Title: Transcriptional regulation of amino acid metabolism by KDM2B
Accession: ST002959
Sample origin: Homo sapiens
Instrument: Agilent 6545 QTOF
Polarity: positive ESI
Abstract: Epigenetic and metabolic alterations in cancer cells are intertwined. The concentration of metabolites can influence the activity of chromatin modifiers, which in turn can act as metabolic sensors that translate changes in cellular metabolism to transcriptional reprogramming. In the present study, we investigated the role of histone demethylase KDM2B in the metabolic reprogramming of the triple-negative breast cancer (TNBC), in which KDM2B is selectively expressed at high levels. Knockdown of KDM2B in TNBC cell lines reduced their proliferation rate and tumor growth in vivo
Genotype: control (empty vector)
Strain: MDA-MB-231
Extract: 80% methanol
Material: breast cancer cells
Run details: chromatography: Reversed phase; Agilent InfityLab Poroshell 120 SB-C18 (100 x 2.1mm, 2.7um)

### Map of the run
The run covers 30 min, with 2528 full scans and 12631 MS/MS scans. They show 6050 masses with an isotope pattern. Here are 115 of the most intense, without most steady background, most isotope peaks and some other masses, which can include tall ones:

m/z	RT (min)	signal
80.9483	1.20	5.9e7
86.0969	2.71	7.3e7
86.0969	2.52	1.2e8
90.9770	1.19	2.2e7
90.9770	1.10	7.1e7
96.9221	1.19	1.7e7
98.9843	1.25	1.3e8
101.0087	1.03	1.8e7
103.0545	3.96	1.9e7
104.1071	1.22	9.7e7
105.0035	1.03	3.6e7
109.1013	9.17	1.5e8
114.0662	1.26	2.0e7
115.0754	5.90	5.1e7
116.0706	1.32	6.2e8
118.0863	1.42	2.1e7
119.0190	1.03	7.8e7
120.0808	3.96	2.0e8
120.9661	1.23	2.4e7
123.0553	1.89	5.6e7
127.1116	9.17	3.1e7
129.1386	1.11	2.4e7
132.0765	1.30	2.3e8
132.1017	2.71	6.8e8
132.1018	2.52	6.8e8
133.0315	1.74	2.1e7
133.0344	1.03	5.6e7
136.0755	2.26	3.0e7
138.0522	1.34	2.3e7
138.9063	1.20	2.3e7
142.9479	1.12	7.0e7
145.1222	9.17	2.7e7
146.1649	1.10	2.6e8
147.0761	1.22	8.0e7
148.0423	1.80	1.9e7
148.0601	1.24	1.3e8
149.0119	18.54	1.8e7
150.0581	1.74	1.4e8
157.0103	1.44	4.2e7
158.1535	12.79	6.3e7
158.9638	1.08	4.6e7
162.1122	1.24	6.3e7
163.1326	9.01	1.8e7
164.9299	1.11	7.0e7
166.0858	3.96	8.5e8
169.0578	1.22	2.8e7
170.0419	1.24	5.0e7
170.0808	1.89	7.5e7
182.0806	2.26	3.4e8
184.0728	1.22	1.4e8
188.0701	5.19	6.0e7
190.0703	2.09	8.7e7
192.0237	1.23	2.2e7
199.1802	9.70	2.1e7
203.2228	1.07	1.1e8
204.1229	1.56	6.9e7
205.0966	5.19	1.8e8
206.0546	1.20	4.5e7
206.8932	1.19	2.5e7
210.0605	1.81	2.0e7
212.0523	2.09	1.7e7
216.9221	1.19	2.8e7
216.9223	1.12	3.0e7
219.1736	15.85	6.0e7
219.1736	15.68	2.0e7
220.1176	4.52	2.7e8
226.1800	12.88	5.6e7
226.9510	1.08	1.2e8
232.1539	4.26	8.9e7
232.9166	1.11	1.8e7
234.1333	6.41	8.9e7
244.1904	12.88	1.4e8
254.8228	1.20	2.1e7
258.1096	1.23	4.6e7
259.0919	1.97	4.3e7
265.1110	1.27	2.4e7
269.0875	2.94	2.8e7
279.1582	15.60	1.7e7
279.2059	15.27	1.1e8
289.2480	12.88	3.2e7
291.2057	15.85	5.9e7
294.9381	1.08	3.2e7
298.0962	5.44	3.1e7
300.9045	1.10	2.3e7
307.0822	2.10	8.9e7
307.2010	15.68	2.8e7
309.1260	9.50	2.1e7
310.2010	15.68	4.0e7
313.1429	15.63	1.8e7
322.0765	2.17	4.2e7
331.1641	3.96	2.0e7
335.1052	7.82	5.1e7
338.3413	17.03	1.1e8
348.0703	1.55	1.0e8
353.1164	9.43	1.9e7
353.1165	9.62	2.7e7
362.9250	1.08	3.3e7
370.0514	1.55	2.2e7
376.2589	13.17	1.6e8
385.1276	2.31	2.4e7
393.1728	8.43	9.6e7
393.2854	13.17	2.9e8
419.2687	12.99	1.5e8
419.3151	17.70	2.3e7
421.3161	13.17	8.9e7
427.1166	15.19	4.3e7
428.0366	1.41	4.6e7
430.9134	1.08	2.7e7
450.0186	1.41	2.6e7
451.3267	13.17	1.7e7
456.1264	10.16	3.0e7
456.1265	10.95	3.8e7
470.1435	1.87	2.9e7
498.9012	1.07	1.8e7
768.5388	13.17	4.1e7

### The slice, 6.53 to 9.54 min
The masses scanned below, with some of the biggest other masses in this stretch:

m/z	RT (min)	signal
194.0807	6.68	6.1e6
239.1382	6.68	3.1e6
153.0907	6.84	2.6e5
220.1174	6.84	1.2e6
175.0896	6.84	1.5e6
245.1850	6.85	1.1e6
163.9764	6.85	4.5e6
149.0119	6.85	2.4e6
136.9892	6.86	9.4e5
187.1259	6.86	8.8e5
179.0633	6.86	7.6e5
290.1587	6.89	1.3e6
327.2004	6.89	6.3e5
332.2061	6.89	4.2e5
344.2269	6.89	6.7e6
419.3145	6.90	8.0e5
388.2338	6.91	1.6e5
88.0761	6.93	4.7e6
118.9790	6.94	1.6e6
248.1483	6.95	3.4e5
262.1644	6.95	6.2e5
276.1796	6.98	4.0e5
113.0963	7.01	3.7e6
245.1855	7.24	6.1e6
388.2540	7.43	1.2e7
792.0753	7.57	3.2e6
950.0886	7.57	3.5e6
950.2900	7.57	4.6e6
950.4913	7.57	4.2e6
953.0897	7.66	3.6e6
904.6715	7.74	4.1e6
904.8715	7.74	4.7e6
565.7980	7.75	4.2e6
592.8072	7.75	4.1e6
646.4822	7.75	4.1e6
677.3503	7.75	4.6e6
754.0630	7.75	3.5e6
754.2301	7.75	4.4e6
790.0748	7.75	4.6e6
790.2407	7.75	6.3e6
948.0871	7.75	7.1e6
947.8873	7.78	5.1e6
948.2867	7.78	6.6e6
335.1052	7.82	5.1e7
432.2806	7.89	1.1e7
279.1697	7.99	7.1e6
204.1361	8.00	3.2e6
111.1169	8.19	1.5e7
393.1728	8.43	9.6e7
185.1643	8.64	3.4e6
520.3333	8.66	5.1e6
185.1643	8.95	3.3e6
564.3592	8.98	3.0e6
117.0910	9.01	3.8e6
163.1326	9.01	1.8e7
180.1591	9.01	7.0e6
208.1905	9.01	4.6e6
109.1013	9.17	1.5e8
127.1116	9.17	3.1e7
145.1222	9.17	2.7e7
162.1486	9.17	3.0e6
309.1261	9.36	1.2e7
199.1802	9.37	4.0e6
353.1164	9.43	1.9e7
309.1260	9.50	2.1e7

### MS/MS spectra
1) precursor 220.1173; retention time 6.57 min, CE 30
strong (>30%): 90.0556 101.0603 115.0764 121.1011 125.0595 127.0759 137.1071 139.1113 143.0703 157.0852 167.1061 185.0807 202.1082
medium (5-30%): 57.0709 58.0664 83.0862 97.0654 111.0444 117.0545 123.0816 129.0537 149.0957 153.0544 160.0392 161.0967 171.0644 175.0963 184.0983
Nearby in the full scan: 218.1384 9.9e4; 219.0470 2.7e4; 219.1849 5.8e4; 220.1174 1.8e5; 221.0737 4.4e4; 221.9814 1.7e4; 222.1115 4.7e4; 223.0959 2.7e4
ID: Ion formula C9H18NO5+; adduct and structure open. Estimated probability 0.99.
Peak formulas, by exact mass:
57.0709 C4H9+
83.0862 C6H11+
97.0654 C6H9O+
101.0603 C5H9O2+
111.0444 C6H7O2+
115.0764 C6H11O2+
117.0545 C5H9O3+
123.0816 C8H11O+
125.0595 C7H9O2+
127.0759 C7H11O2+ (loss of C2H7NO3)
143.0703 C7H11O3+ (loss of C2H7NO2)
153.0544 C8H9O3+
175.0963 C8H15O4+ (loss of CH3NO)
184.0983 C9H14NO3+ (loss of 2 H2O)
185.0807 C9H13O4+ (loss of H2O + NH3)
202.1082 C9H16NO4+ (loss of H2O)

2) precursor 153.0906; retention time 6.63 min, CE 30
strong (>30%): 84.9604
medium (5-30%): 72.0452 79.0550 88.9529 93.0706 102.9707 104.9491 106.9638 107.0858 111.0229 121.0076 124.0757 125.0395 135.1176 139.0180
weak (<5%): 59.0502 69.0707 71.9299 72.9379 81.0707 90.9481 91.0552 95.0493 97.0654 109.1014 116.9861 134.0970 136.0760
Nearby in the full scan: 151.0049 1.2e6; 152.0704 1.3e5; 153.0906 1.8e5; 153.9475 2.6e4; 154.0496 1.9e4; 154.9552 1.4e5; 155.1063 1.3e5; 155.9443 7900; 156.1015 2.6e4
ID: Ion C9H13O2+, likely [M+H]+ of C9H12O2; structure open. Some main peaks are unassigned, so the spectrum may be mixed.

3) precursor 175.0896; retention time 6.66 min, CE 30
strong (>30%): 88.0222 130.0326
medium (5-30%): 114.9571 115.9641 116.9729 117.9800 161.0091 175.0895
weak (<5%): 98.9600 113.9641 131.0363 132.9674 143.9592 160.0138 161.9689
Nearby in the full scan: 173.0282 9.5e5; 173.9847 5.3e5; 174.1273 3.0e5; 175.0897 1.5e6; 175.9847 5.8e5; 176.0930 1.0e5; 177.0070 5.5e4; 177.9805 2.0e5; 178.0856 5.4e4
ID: Ion C7H15N2OS+, likely [M+H]+ of C7H14N2OS; structure open. Estimated probability 0.89.
Peak formulas, by exact mass:
88.0222 C3H6NS+ (loss of C4H9NO)
130.0326 C5H8NOS+ (loss of C2H7N)
175.0895 precursor
Ranked candidates for C7H14N2OS [M+H]+:
0.37 N,N-dimethylmorpholine-4-carbothioamide, CN(C)C(=S)N1CCOCC1
0.63 something else

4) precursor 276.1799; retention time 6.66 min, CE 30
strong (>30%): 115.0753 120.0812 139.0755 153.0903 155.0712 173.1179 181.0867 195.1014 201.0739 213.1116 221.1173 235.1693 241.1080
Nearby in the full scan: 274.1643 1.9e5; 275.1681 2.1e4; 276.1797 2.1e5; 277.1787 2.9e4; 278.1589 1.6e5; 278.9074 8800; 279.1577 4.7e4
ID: Tentative composition C13H26NO5+.

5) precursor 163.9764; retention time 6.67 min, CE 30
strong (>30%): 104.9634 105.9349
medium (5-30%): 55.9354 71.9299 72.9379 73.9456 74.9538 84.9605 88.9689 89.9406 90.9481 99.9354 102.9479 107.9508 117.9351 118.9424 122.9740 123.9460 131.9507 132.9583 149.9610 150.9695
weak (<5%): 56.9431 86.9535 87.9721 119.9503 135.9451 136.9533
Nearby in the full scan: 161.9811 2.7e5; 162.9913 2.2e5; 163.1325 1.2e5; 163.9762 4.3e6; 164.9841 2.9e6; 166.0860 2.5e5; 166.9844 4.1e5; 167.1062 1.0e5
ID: Reads as inorganic or metal-containing ion. Estimated probability 0.80.

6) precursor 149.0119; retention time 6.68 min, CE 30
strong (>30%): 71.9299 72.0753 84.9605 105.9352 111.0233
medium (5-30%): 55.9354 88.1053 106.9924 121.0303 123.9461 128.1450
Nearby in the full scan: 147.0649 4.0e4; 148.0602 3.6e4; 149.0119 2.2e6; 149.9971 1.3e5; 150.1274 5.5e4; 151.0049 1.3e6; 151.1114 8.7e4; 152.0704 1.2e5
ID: Reads as inorganic or metal-containing ion. Estimated probability 0.80.

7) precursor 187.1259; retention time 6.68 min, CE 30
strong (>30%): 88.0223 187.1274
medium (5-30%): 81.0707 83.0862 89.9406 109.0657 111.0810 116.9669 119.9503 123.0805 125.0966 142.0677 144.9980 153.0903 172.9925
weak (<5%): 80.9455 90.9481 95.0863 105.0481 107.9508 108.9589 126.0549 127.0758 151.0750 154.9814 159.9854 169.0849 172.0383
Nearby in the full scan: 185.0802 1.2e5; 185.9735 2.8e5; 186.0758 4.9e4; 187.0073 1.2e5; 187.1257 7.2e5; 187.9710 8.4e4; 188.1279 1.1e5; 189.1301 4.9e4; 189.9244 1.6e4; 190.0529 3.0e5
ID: Ion C9H19N2S+, likely [M+H]+ of C9H18N2S; structure open. Estimated probability 0.73.
Peak formulas, by exact mass:
81.0707 C6H9+
83.0862 C6H11+
88.0223 C3H6NS+ (loss of C6H13N)
95.0863 C7H11+ (loss of C2H8N2S)
187.1274 precursor
Ranked candidates for C9H18N2S [M+H]+:
0.45 3-cyclohexyl-1,1-dimethylthiourea, CN(C)C(=S)NC1CCCCC1
0.55 something else

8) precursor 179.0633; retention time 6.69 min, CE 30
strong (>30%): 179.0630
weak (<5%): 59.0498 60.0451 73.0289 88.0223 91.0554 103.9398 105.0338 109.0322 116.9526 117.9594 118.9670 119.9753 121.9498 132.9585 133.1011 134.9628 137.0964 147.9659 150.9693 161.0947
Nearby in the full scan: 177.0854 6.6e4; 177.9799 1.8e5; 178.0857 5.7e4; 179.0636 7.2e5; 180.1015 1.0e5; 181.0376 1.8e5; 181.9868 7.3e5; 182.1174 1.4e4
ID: Reads as inorganic or metal-containing ion. This scan alone may not settle the call. Estimated probability 0.78.

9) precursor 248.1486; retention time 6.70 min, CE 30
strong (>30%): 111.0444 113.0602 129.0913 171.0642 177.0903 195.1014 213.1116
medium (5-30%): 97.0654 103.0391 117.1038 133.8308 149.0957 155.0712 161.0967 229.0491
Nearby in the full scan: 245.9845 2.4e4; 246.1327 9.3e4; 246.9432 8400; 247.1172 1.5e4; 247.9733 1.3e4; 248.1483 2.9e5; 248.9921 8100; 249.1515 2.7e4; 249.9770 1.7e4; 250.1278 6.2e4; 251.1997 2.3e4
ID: Ion C11H22NO5+, likely [M+NH4]+ of C11H18O5; structure open.

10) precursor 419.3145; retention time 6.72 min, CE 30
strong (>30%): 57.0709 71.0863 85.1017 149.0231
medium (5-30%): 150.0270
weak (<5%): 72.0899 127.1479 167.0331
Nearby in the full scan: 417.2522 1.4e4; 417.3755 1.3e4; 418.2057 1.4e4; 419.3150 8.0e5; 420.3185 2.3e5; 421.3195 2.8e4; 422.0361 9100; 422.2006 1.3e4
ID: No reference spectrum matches. Formula: undetermined. Small ions: 85.1017 C6H13+, 71.0863 C5H11+.

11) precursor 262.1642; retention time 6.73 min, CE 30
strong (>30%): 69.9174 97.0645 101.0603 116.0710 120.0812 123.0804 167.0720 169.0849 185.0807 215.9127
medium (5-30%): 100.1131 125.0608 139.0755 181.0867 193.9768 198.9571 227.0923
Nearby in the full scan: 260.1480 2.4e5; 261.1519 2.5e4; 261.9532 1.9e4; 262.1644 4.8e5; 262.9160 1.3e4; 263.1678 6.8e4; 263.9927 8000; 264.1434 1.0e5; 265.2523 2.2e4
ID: Ion formula C12H24NO5+; adduct and structure open. Estimated probability 0.94.
Peak formulas, by exact mass:
97.0645 C6H9O+
101.0603 C5H9O2+
123.0804 C8H11O+
125.0608 C7H9O2+
139.0755 C8H11O2+
181.0867 C10H13O3+
185.0807 C9H13O4+

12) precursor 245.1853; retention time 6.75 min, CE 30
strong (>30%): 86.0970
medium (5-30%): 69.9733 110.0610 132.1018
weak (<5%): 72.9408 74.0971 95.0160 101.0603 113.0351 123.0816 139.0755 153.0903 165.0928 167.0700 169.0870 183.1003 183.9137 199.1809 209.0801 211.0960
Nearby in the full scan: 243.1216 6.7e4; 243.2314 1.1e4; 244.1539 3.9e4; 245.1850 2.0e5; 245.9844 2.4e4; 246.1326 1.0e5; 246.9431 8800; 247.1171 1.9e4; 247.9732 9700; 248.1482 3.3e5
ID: Ion C12H25N2O3+, likely [M+H]+ of C12H24N2O3; structure open. Estimated probability 0.91. Likely class: Carboxylic acids and derivatives.
Peak formulas, by exact mass:
74.0971 C4H12N+
86.0970 C5H12N+
110.0610 C6H8NO+
132.1018 C6H14NO2+
Ranked candidates for C12H24N2O3 [M+H]+:
0.06 Isoleucylisoleucine, CCC(C)C(N)C(=O)NC(C(=O)O)C(C)CC
0.05 Leucylleucine, CC(C)CC(N)C(=O)NC(CC(C)C)C(=O)O
0.05 H-Leu-Ile-OH, CCC(C)C(NC(=O)C(N)CC(C)C)C(=O)O
0.04 H-Ile-Leu-OH, CCC(C)C(N)C(=O)NC(CC(C)C)C(=O)O
0.80 something else

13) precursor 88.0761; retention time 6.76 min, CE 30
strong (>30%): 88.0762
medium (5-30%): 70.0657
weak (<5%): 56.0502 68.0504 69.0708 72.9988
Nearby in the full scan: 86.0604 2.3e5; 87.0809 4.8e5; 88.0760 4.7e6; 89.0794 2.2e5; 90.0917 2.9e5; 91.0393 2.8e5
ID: Ion formula C4H10NO+; adduct and structure open. Estimated probability 0.92.
Peak formulas, by exact mass:
56.0502 C3H6N+ (loss of CH4O)
70.0657 C4H8N+ (loss of H2O)
88.0762 precursor
Ranked candidates:
0.28 Diethanolamine, OCCNCCO as [M+H-H2O]+
0.05 1,2-dimethylaziridin-2-ol, CN1CC1(C)O as [M+H]+
0.04 2-(1-Aziridinyl)ethanol, OCCN1CC1 as [M+H]+
0.63 something else

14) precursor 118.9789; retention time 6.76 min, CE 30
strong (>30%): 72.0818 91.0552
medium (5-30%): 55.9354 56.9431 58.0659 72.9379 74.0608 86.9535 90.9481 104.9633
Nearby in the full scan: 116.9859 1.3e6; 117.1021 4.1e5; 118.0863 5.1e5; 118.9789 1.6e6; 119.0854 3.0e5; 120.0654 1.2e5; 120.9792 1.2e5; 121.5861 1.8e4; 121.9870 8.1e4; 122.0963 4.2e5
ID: Reads as inorganic or metal-containing ion. This scan alone may not settle the call. Estimated probability 0.78.

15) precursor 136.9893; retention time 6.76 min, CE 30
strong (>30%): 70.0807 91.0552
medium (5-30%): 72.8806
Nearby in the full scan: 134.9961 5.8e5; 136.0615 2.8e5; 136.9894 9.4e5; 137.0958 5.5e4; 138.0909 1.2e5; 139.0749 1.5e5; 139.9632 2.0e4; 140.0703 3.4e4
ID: Probably not a sample metabolite as such: iron adduct ion, FeC2H9O3+. This scan alone may not settle the call. Estimated probability 0.93.

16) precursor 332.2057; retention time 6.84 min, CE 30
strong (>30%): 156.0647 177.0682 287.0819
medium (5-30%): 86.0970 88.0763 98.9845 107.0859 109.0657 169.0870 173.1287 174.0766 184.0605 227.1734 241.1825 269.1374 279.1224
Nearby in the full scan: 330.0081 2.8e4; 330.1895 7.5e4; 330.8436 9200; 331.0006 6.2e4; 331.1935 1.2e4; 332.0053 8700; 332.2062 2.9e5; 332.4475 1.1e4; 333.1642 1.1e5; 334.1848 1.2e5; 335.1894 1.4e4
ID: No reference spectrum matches. Formula: undetermined. Small ions: 174.0766 C7H12NO4+, 109.0657 C7H9O+, 107.0859 C8H11+, 88.0763 C4H10NO+, 86.0970 C5H12N+. Possible markers: 86.0970 (leucine or isoleucine immonium).

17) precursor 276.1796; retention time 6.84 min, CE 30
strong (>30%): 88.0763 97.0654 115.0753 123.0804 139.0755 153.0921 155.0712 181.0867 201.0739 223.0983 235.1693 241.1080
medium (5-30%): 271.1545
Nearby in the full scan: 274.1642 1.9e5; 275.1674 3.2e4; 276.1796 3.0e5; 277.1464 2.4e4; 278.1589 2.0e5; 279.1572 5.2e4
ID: Tentative composition C13H26NO5+. Some main peaks are unassigned, so the spectrum may be mixed.

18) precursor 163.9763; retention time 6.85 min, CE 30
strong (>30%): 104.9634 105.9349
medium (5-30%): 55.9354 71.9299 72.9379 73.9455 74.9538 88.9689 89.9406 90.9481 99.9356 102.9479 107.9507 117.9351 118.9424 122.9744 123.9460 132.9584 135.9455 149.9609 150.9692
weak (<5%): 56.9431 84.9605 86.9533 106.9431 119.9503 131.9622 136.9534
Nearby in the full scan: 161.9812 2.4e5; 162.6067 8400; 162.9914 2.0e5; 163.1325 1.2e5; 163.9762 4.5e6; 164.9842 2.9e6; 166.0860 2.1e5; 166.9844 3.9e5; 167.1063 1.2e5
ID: Reads as inorganic or metal-containing ion. Estimated probability 0.80.

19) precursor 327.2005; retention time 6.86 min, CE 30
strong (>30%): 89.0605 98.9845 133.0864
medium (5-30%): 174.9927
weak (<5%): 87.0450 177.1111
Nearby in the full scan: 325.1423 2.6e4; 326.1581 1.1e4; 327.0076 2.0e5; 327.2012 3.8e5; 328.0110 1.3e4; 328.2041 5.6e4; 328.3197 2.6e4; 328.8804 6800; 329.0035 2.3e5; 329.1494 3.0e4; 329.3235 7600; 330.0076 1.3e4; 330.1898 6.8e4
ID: Best structure, with high confidence: heptaethylene glycol, OCCOCCOCCOCCOCCOCCOCCO (C14H30O8, [M+H]+). Estimated probability 0.95. Likely class: Organooxygen compounds.
Peak formulas, by exact mass:
89.0605 C4H9O2+ from *CCOCCO
133.0864 C6H13O3+ from *CCOCCOCCO
Ranked candidates for C14H30O8 [M+H]+:
0.95 heptaethylene glycol, OCCOCCOCCOCCOCCOCCOCCO
0.05 something else

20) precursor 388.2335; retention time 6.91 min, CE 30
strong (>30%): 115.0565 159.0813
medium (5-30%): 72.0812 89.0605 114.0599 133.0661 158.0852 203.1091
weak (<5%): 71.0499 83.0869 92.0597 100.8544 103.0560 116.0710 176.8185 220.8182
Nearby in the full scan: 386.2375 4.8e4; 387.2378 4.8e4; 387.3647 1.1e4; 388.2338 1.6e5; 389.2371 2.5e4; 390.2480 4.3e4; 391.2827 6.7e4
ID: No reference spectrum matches. Formula: undetermined. Small ions: 89.0605 C4H9O2+, 72.0812 C4H10N+.

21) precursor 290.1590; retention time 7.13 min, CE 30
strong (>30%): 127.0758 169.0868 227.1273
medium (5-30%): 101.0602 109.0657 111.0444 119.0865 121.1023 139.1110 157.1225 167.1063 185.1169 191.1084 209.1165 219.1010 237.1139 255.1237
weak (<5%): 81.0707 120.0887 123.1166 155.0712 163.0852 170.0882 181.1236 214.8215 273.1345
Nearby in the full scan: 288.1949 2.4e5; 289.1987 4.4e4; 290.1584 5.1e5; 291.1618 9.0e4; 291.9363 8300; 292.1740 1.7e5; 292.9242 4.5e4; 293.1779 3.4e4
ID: Ion C13H24NO6+, likely [M+NH4]+ of C13H20O6; structure open. Estimated probability 0.92.
Peak formulas, by exact mass:
101.0602 C5H9O2+
109.0657 C7H9O+
111.0444 C6H7O2+
119.0865 C9H11+
121.1023 C9H13+
123.1166 C9H15+
127.0758 C7H11O2+
157.1225 C9H17O2+
167.1063 C10H15O2+
169.0868 C9H13O3+
181.1236 C11H17O2+
185.1169 C10H17O3+
237.1139 C13H17O4+ (loss of 2 H2O + NH3)
255.1237 C13H19O5+ (loss of H2O + NH3)
Ranked candidates for C13H20O6 [M+NH4]+:
0.05 6,8-dioxotridecanedioic acid, O=C(O)CCCCC(=O)CC(=O)CCCCC(=O)O
0.03 CCC1CC(=O)OC(C)CC(=O)OC(C)CC(=O)O1
0.03 CC(C)(CC(=O)CC(=O)CC(C)(C)C(=O)O)C(=O)O (in silico)
0.89 something else

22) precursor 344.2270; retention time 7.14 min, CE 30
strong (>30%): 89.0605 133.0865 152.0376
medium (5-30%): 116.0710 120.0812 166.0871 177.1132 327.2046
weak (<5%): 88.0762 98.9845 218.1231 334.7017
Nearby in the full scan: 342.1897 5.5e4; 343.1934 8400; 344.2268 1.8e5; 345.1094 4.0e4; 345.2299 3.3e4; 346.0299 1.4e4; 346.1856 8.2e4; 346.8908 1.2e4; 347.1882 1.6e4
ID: This mass peaks at the same time as that of scan 19, and the two masses fit one molecule, C14H30O8, as [M+H]+ there and [M+NH4]+ here. Best structure, with high confidence: heptaethylene glycol, OCCOCCOCCOCCOCCOCCOCCO (C14H30O8, [M+NH4]+). Estimated probability 0.90. Likely class: Organooxygen compounds.
Peak formulas, by exact mass:
89.0605 C4H9O2+ from *CCOCCO
133.0865 C6H13O3+ from *CCOCCOCCO
166.0871 C9H12NO2+
177.1132 C8H17O4+ from *CCOCCOCCOCCO
Ranked candidates for C14H30O8 [M+NH4]+:
0.90 heptaethylene glycol, OCCOCCOCCOCCOCCOCCOCCO
0.10 something else

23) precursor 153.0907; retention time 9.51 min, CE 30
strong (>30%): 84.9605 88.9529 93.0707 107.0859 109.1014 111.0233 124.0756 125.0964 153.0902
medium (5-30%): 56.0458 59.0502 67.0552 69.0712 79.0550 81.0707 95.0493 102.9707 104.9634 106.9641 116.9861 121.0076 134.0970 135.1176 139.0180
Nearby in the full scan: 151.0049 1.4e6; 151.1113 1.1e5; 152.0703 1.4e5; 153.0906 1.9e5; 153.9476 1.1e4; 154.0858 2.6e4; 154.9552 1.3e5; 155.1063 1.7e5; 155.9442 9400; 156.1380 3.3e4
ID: Ion C9H13O2+, likely [M+H]+ of C9H12O2; structure open.

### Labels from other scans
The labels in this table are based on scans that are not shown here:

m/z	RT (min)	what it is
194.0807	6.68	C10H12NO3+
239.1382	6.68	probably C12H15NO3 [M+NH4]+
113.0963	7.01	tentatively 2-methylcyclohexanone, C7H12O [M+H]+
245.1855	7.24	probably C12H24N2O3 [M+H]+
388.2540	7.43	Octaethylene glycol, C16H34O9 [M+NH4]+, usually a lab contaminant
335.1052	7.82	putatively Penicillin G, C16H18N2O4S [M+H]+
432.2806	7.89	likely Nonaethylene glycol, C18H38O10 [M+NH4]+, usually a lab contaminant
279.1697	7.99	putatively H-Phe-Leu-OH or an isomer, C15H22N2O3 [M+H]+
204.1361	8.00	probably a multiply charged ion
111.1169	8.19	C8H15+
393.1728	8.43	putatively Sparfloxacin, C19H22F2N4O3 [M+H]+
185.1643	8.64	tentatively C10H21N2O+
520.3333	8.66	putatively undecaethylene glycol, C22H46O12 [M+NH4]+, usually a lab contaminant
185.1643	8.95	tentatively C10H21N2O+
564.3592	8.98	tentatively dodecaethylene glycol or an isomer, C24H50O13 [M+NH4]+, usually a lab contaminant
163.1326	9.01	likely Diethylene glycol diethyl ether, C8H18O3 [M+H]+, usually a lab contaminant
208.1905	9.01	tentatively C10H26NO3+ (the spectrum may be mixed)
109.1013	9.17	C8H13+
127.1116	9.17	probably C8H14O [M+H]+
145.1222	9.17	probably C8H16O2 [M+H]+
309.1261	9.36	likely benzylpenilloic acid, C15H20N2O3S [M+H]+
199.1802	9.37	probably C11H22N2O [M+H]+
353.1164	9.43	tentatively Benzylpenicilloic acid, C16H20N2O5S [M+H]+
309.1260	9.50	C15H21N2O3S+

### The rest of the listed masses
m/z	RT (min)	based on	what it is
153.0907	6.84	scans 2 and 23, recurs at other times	probably C9H12O2 [M+H]+ (the spectrum may be mixed) (perhaps background, or a peak's tail)
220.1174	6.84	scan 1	C9H18NO5+
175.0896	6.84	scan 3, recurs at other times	probably C7H14N2OS [M+H]+ (perhaps background, or a peak's tail)
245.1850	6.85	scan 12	probably C12H24N2O3 [M+H]+
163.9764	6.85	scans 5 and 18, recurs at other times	probably an inorganic or metal-containing ion (perhaps background, or a peak's tail)
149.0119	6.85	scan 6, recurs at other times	probably an inorganic or metal-containing ion (perhaps background, or a peak's tail)
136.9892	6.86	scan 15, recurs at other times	probably an iron adduct ion (perhaps background, or a peak's tail)
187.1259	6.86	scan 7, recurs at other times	probably C9H18N2S [M+H]+ (perhaps background, or a peak's tail)
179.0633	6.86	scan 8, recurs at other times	probably an inorganic or metal-containing ion (perhaps background, or a peak's tail)
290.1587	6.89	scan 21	probably C13H20O6 [M+NH4]+
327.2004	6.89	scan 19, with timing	probably [M+H]+ of the molecule that gives 344.2269 (heptaethylene glycol), usually a lab contaminant
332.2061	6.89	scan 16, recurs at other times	unlabelled (perhaps background, or a peak's tail)
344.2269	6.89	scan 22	heptaethylene glycol, C14H30O8 [M+NH4]+, usually a lab contaminant
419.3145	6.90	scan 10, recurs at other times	unlabelled (perhaps background, or a peak's tail)
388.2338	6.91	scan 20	unlabelled
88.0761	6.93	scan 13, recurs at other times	C4H10NO+ (perhaps background, or a peak's tail)
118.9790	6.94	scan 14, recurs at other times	probably an inorganic or metal-containing ion (perhaps background, or a peak's tail)
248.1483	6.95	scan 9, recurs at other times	probably C11H18O5 [M+NH4]+ (perhaps background, or a peak's tail)
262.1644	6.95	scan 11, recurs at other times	C12H24NO5+ (perhaps background, or a peak's tail)
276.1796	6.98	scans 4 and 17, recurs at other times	tentatively C13H26NO5+ (perhaps background, or a peak's tail)
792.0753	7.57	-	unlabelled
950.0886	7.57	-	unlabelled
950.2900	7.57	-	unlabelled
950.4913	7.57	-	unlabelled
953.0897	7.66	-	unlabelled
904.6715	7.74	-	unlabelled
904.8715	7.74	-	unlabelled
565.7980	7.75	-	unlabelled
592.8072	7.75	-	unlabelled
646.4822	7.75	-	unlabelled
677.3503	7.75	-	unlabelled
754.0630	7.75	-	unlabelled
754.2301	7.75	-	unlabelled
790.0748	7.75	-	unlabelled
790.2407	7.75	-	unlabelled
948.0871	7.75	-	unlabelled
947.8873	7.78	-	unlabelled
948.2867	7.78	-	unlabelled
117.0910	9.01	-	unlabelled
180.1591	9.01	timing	probably [M+NH4]+ of the molecule that gives 163.1326 (likely Diethylene glycol diethyl ether), usually a lab contaminant
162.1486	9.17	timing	probably [M+NH4]+ of the molecule that gives 145.1222 (C8H16O2)

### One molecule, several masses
- At 6.89 min, 2 masses probably come from one molecule, heptaethylene glycol (C14H30O8), usually a lab contaminant: 344.2269 [M+NH4]+ and 327.2004 [M+H]+.
- At 9.01 min, 2 masses probably come from one molecule, likely Diethylene glycol diethyl ether (C8H18O3), usually a lab contaminant: 163.1326 [M+H]+ and 180.1591 [M+NH4]+.
- At 9.17 min, 2 masses probably come from one molecule, C8H16O2: 145.1222 [M+H]+ and 162.1486 [M+NH4]+.